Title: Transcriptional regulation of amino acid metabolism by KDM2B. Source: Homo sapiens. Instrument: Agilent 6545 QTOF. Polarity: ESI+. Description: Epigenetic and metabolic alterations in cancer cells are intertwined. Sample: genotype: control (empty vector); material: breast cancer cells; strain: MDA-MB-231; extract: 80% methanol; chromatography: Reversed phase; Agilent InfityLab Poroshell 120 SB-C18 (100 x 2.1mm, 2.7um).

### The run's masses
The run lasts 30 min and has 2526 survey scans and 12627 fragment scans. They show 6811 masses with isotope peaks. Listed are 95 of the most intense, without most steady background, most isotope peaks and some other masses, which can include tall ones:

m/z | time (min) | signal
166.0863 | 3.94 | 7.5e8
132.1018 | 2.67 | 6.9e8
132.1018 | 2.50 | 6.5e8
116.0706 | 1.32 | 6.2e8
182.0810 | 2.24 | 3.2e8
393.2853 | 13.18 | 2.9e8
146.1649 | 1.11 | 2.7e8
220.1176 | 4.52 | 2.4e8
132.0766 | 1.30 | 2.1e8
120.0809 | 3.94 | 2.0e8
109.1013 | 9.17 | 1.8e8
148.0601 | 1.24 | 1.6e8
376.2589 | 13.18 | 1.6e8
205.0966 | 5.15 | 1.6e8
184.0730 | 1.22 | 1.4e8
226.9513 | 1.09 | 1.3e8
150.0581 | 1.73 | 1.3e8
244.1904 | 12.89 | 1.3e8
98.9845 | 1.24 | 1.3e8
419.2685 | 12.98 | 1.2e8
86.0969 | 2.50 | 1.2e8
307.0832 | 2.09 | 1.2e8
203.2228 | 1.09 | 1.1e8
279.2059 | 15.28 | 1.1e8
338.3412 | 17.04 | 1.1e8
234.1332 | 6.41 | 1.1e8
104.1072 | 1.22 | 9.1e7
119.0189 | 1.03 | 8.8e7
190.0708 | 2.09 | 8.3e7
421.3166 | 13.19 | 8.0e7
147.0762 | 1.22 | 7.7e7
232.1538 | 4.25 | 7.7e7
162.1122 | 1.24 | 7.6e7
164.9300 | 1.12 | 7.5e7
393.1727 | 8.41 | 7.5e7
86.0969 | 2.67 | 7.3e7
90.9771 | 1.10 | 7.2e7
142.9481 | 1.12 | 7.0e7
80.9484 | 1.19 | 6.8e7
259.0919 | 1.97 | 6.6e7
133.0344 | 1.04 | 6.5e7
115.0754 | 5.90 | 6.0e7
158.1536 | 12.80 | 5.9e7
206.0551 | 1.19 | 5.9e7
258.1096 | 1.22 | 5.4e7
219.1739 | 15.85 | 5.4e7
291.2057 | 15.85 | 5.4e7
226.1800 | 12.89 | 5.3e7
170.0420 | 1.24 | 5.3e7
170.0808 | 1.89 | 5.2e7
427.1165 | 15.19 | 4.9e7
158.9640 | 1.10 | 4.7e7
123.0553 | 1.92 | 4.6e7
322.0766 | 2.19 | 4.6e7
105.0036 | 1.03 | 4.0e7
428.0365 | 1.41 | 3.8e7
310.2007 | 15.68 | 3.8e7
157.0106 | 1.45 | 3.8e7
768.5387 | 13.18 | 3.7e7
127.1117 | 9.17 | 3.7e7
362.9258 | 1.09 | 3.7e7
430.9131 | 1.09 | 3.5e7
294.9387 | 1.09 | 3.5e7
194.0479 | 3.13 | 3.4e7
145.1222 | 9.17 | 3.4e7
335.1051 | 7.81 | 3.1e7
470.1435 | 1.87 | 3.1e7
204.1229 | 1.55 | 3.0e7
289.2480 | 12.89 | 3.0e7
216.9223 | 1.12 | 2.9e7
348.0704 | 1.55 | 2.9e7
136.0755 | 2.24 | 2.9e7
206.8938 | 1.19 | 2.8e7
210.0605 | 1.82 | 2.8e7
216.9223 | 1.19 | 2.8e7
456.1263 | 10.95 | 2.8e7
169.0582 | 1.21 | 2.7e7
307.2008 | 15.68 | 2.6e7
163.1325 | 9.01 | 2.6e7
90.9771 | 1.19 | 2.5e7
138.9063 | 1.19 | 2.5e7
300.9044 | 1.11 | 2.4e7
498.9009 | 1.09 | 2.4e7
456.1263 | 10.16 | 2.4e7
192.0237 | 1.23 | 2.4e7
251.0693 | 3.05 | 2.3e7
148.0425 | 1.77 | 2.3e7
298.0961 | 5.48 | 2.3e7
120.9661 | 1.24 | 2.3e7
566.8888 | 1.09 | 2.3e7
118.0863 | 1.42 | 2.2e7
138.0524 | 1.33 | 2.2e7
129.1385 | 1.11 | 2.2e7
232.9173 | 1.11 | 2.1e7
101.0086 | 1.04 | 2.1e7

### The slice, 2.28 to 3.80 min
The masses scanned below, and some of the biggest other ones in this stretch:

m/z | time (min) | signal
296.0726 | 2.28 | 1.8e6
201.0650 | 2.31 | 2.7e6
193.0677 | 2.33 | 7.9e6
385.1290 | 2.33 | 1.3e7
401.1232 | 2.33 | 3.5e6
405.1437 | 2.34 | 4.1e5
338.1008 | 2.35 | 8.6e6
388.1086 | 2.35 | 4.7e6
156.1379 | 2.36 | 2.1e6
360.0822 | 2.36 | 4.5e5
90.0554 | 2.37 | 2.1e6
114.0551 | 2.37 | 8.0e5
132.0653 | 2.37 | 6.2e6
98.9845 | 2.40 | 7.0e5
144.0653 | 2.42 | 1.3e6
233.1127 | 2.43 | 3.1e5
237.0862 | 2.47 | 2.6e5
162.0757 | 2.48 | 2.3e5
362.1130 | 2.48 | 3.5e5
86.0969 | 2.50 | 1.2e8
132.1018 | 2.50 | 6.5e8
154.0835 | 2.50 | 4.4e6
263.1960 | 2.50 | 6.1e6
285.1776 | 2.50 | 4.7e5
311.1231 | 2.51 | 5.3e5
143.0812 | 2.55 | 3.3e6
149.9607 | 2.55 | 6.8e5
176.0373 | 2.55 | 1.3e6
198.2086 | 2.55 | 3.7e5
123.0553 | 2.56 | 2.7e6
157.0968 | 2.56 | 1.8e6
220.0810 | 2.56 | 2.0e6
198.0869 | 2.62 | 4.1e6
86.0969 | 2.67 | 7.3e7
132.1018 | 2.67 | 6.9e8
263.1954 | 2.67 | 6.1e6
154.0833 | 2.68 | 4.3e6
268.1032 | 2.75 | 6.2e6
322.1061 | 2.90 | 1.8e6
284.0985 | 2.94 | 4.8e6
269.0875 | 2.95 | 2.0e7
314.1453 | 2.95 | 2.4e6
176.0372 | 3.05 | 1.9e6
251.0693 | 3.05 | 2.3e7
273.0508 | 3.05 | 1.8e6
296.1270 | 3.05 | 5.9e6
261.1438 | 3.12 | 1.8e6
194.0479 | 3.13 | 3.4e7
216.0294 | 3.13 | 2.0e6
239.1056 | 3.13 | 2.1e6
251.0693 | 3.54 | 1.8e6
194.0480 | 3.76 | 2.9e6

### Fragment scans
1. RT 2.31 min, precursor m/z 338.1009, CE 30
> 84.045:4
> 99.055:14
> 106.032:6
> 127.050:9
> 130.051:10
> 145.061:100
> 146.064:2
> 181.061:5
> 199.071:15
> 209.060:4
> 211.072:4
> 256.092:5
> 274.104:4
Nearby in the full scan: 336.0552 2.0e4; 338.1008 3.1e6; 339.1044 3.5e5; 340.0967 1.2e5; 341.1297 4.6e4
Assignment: Ion C11H20N3O7S+, likely [M+H]+ of C11H19N3O7S; structure open. Class: Carboxylic acids and derivatives.
Assigned peaks: 99.055: C4H7N2O+ | 106.032: C3H8NOS+ | 127.050: C5H7N2O2+ | 130.051: C5H8NO3+ | 145.061: C5H9N2O3+ | 181.061: C8H9N2O3+ | 199.071: C8H11N2O4+ | 209.060: C6H13N2O4S+ | 274.104: C10H16N3O6+ loss of CH4OS

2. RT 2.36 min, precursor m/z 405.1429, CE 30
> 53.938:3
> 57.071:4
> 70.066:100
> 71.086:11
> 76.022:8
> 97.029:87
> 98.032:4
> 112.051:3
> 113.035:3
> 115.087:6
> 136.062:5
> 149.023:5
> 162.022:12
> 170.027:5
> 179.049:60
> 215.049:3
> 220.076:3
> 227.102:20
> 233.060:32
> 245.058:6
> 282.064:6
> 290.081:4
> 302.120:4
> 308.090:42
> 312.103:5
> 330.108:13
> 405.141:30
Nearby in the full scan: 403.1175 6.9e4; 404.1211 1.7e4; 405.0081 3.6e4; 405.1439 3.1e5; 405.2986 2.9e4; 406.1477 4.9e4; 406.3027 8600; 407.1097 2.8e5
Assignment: Ion C15H25N4O7S+, likely [M+H]+ of C15H24N4O7S; structure open. Class: Carboxylic acids and derivatives.
Structure candidates for C15H24N4O7S [M+H]+, most likely first: 0.22 O=C(O)CNC(=O)C(CS)NC(=O)CCC(NC(=O)C1CCCN1)C(=O)O (in silico) | 0.78 not listed
Assigned peaks: 70.066: C4H8N+ | 71.086: C5H11+ | 76.022: C2H6NS+ | 97.029: C5H5O2+ | 115.087: C5H11N2O+ | 149.023: C8H5O3+ | 170.027: C7H8NO2S+ | 233.060: C8H13N2O4S+ | 282.064: C9H16NO7S+ | 308.090: C13H14N3O6+ | 312.103: C13H18N3O4S+ loss of C2H7NO3 | 405.141: C15H25N4O7S+ (precursor)

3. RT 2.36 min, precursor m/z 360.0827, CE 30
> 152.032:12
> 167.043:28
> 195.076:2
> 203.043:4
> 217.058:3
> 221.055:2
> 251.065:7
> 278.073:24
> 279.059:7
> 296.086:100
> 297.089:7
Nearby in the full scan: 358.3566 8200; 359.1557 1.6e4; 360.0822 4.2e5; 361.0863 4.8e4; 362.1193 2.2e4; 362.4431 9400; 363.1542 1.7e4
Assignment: Comes out with scan 1, and together they fit one molecule, C11H19N3O7S, as [M+H]+ there and [M+Na]+ here. So this ion is probably C11H19N3NaO7S+.
Structure candidates for C11H19N3O7S [M+Na]+, most likely first: 0.17 CS(=O)CC(NC(=O)CCC(N)C(=O)O)C(=O)NCC(=O)O | 0.83 not listed
Assigned peaks: 152.032: C5H7NNaO3+ | 167.043: C5H8N2NaO3+ | 251.065: C9H12N2NaO5+ | 296.086: C10H15N3NaO6+ loss of CH4OS

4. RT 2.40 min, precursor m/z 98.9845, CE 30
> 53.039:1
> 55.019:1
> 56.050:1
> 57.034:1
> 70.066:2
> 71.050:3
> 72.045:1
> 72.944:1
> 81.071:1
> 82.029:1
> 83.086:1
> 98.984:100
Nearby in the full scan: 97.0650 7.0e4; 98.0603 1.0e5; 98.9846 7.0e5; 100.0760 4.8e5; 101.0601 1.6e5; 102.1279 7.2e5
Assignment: No confident formula. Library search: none.

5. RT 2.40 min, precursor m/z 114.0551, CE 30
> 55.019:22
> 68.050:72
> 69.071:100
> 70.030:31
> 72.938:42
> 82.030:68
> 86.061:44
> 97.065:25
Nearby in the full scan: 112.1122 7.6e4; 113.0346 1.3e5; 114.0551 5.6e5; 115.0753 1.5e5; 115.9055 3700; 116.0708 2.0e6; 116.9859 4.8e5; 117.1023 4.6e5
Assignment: Ion formula probably C5H8NO2+.
Assigned peaks: 55.019: C3H3O+ loss of C2H5NO | 68.050: C4H6N+ loss of CH2O2 | 70.030: C3H4NO+ loss of C2H4O | 82.030: C4H4NO+ loss of CH4O | 86.061: C4H8NO+ loss of CO

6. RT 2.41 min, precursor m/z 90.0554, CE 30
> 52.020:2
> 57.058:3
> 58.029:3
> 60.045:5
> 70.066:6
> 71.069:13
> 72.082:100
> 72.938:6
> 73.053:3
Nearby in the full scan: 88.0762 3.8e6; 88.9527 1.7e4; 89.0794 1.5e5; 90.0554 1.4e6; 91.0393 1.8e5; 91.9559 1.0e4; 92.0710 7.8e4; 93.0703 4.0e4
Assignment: Fragments with one fitting formula: 60.045 C2H6NO+. No confident formula. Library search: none.

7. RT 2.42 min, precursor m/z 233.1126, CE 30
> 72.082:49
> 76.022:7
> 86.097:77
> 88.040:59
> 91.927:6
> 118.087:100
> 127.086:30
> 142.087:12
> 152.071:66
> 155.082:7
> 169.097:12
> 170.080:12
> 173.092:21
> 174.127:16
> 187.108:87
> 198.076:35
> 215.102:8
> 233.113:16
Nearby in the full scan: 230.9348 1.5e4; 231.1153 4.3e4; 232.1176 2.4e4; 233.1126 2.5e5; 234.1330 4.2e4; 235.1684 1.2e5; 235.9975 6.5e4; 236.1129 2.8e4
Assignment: Ion C9H17N2O5+, likely [M+H]+ of C9H16N2O5; structure open. Class: Carboxylic acids and derivatives.
Structure candidates for C9H16N2O5 [M+H]+, most likely first: 0.18 Aspartyl-Valine, CC(C)C(NC(=O)C(N)CC(=O)O)C(=O)O | 0.82 not listed
Assigned peaks: 72.082: C4H10N+ | 86.097: C5H12N+ | 88.040: C3H6NO2+ | 118.087: C5H12NO2+ | 127.086: C6H11N2O+ | 142.087: C7H12NO2+ loss of C2H5NO3 | 152.071: C8H10NO2+ | 155.082: C7H11N2O2+ loss of C2H6O3 | 169.097: C8H13N2O2+ loss of CH2O2 + H2O | 173.092: C7H13N2O3+ loss of C2H4O2 | 187.108: C8H15N2O3+ loss of CH2O2 | 198.076: C9H12NO4+ loss of H2O + NH3 | 215.102: C9H15N2O4+ loss of H2O | 233.113: C9H17N2O5+ (precursor)

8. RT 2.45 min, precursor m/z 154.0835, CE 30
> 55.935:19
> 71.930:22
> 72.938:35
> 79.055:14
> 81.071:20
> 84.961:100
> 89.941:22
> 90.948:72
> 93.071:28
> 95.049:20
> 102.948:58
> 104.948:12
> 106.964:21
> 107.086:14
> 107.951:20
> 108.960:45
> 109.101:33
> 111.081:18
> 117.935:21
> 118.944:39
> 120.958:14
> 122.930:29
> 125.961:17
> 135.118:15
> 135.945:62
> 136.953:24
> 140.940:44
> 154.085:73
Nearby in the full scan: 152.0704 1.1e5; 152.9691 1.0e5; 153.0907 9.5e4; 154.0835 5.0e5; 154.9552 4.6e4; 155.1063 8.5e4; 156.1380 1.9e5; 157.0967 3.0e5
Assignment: Composition C6H13NNaO2+; not identified further. This ion alone may not settle the call. Some main peaks are unassigned, so the spectrum may be mixed.

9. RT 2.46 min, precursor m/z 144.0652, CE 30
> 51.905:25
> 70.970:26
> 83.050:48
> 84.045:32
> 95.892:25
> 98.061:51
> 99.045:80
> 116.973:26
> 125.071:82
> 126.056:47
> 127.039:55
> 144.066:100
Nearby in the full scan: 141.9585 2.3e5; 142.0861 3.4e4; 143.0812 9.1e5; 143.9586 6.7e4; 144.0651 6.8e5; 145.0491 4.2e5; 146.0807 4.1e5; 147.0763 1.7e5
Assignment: Composition C6H10NO3+; not identified further. This scan alone may not settle the call.
Assigned peaks: 83.050: C5H7O+ loss of CH3NO2 | 84.045: C4H6NO+ loss of C2H4O2 | 98.061: C5H8NO+ loss of CH2O2 | 99.045: C5H7O2+ loss of CH3NO | 126.056: C6H8NO2+ loss of H2O | 127.039: C6H7O3+ loss of NH3 | 144.066: C6H10NO3+ (precursor)

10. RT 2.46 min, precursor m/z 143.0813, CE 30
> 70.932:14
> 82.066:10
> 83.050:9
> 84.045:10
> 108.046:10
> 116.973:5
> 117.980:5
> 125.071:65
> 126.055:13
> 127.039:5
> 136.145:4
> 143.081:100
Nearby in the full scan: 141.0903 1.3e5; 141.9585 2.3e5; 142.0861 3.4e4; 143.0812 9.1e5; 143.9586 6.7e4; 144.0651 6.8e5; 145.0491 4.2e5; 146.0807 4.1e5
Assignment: Ion C6H11N2O2+, likely [M+H]+ of C6H10N2O2; structure open.
Assigned peaks: 82.066: C5H8N+ loss of CH3NO2 | 83.050: C5H7O+ loss of CH4N2O | 84.045: C4H6NO+ loss of C2H5NO | 108.046: C6H6NO+ loss of H2O + NH3 | 125.071: C6H9N2O+ loss of H2O | 126.055: C6H8NO2+ loss of NH3 | 143.081: C6H11N2O2+ (precursor)

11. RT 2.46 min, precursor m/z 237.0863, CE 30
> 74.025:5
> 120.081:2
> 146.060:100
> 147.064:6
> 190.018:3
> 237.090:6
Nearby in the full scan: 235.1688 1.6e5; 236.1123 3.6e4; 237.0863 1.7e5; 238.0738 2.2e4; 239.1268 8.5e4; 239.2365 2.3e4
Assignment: Composition C11H13N2O4+; not identified further.
Structure candidates for C11H12N2O4 [M+H]+, most likely first: 0.34 3-(3-hydroxy-2-oxo-2,3-dihydro-1H-indol-3-yl)-alanine, NC(CC1(O)C(=O)Nc2ccccc21)C(=O)O | 0.06 O=C(O)C(Cc1c[nH]c2ccc(O)cc12)NO | 0.04 Formylkynurenine, NC(CC(=O)c1ccccc1NC=O)C(=O)O | 0.56 not listed
Assigned peaks: 74.025: C2H4NO2+ | 146.060: C9H8NO+ loss of C2H5NO3 | 237.090: C11H13N2O4+ (precursor)

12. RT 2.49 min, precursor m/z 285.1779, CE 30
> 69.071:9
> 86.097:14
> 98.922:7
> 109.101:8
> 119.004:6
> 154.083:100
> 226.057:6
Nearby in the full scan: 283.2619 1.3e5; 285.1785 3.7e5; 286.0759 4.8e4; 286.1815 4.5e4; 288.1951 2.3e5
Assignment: Comes out with scan 8, and together they fit one molecule, C6H13NO2, as [M+Na]+ there and [2M+Na]+ here. The ion is then C12H26N2NaO4+.

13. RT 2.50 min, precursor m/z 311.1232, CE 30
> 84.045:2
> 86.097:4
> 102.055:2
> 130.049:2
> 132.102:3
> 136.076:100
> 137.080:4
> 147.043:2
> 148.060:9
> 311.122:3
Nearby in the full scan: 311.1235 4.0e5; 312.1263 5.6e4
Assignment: Tentatively tyrosylglutamic acid, NC(Cc1ccc(O)cc1)C(=O)NC(CCC(=O)O)C(=O)O or a related isomer (C14H18N2O6, [M+H]+). Class: Carboxylic acids and derivatives.
Assigned peaks: 86.097: C5H12N+ | 136.076: C8H10NO+ | 148.060: C5H10NO4+ | 311.122: C14H19N2O6+ (precursor)

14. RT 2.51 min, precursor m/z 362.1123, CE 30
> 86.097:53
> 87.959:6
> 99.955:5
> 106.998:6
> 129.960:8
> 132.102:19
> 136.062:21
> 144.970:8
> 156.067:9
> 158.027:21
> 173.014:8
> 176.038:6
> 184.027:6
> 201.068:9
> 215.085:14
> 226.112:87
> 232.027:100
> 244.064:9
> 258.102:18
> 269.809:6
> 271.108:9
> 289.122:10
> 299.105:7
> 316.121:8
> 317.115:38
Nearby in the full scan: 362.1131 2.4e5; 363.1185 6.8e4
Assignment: Fragments with one fitting formula: 136.062 C5H6N5+, 86.097 C5H12N+. Often a marker: 136.062 (protonated adenine), 86.097 (leucine or isoleucine immonium); isomers are possible. No confident formula. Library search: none.

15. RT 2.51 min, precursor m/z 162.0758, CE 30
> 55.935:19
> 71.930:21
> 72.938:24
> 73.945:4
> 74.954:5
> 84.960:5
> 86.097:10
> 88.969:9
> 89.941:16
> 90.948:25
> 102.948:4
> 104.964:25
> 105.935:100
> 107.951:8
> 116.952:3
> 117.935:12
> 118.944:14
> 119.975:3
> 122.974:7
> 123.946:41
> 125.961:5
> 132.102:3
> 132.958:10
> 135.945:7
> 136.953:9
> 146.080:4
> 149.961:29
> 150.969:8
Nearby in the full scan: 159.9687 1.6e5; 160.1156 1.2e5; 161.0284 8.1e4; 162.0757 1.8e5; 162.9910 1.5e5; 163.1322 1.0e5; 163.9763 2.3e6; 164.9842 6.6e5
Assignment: Ion formula probably C6H12NO4+. This ion alone may not settle the call. Some main peaks are unassigned, so the spectrum may be mixed.

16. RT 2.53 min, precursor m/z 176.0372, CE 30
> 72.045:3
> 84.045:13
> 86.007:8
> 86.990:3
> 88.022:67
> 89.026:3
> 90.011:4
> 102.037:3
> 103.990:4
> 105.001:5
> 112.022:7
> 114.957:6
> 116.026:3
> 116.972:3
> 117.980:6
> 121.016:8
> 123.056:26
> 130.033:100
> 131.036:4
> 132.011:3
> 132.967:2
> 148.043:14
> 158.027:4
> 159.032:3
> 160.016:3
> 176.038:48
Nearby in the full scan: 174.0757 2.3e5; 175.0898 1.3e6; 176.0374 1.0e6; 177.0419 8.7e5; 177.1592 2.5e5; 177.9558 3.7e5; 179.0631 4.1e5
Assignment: Neutral losses: CO to 148.043, CH2O2 to 130.033. No confident formula. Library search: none.

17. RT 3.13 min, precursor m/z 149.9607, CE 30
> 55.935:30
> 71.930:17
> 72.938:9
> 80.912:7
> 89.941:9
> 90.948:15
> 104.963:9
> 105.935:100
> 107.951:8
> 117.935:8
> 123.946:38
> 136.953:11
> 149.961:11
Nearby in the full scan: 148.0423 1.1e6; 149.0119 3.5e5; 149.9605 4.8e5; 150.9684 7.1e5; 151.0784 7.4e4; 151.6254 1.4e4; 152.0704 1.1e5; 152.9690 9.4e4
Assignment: Likely inorganic or metal-containing ion.

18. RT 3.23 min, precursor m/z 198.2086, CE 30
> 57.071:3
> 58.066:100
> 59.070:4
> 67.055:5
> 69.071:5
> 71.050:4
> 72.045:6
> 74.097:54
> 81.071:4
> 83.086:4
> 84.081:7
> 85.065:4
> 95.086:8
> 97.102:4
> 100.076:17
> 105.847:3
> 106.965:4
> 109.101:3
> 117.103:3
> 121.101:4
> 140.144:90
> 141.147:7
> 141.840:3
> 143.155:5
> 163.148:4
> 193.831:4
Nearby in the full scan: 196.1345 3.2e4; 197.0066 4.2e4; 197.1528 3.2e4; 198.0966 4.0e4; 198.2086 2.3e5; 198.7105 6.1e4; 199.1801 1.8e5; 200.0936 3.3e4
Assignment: Fragments with one fitting formula: 143.155 C8H19N2+, 140.144 C9H18N+. No confident formula. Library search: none.

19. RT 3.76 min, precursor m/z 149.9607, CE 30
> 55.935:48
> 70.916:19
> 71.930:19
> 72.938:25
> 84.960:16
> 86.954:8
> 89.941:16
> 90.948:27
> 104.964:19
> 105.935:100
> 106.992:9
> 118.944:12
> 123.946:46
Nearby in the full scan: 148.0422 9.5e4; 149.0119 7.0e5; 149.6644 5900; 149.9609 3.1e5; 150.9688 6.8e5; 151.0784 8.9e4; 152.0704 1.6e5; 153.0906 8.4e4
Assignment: Likely inorganic or metal-containing ion.

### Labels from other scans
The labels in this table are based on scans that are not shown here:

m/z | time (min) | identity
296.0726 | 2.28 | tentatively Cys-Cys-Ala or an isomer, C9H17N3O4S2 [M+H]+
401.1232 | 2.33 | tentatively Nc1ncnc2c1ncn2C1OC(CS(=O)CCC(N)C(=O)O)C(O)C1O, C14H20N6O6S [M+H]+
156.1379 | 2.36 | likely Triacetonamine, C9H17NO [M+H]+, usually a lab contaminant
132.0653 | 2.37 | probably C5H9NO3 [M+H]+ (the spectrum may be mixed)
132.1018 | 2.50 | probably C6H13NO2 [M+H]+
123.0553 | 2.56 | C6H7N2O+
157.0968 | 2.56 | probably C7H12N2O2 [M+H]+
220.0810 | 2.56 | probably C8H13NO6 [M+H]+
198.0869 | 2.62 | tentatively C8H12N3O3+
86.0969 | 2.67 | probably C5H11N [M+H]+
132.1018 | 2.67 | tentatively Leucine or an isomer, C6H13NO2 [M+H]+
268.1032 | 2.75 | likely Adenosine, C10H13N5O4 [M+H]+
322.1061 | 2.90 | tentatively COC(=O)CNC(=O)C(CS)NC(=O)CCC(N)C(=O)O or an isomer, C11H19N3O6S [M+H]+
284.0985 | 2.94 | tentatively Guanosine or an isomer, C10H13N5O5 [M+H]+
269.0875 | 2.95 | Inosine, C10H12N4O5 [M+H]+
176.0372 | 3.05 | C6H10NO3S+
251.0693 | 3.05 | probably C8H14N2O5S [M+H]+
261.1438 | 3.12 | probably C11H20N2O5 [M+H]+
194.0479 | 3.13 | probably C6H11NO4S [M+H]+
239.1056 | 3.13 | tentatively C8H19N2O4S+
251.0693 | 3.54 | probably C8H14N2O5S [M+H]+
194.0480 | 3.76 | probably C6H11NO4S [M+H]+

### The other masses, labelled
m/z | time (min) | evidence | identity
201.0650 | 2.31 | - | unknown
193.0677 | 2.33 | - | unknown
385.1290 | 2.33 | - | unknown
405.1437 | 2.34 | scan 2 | probably C15H24N4O7S [M+H]+
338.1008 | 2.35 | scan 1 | probably C11H19N3O7S [M+H]+
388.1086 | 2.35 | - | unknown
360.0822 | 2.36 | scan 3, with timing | probably [M+Na]+ of the molecule that gives 338.1008 (C11H19N3O7S)
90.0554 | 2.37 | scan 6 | unknown
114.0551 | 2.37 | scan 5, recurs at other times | tentatively C5H8NO2+ (perhaps background, or a peak's tail)
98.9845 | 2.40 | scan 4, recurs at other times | unknown (perhaps background, or a peak's tail)
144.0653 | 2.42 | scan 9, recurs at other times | probably C6H10NO3+ (perhaps background, or a peak's tail)
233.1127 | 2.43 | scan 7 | probably C9H16N2O5 [M+H]+
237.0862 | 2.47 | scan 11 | C11H13N2O4+
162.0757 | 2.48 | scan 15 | tentatively C6H12NO4+ (the spectrum may be mixed)
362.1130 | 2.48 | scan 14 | unknown
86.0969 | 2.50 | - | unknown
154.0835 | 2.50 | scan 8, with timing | probably [M+Na]+ of the molecule that gives 132.1018 (C6H13NO2)
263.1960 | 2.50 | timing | probably [2M+H]+ of the molecule that gives 132.1018 (C6H13NO2)
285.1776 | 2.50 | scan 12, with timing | probably [2M+Na]+ of the molecule that gives 132.1018 (C6H13NO2)
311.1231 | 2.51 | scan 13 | tentatively tyrosylglutamic acid or an isomer, C14H18N2O6 [M+H]+
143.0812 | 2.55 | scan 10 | probably C6H10N2O2 [M+H]+
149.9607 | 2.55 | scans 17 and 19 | probably an inorganic or metal-containing ion
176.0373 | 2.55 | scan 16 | unknown
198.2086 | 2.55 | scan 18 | unknown
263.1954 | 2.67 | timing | probably [2M+H]+ of the molecule that gives 132.1018 (tentatively Leucine or an isomer)
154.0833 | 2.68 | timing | probably [M+Na]+ of the molecule that gives 132.1018 (tentatively Leucine or an isomer)
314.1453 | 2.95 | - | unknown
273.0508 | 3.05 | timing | probably [M+Na]+ of the molecule that gives 251.0693 (C8H14N2O5S)
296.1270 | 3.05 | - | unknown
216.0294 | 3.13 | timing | probably [M+Na]+ of the molecule that gives 194.0479 (C6H11NO4S)

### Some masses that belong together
- At 2.35 min, 2 masses probably come from one molecule, C11H19N3O7S: 338.1008 [M+H]+ and 360.0822 [M+Na]+.
- At 2.50 min, 4 masses probably come from one molecule, C6H13NO2: 132.1018 [M+H]+, 154.0835 [M+Na]+, 263.1960 [2M+H]+ and 285.1776 [2M+Na]+.
- At 2.67 min, 3 masses probably come from one molecule, tentatively Leucine or an isomer (C6H13NO2): 132.1018 [M+H]+, 154.0833 [M+Na]+ and 263.1954 [2M+H]+.
- At 3.05 min, 2 masses probably come from one molecule, C8H14N2O5S: 251.0693 [M+H]+ and 273.0508 [M+Na]+.
- At 3.13 min, 2 masses probably come from one molecule, C6H11NO4S: 194.0479 [M+H]+ and 216.0294 [M+Na]+.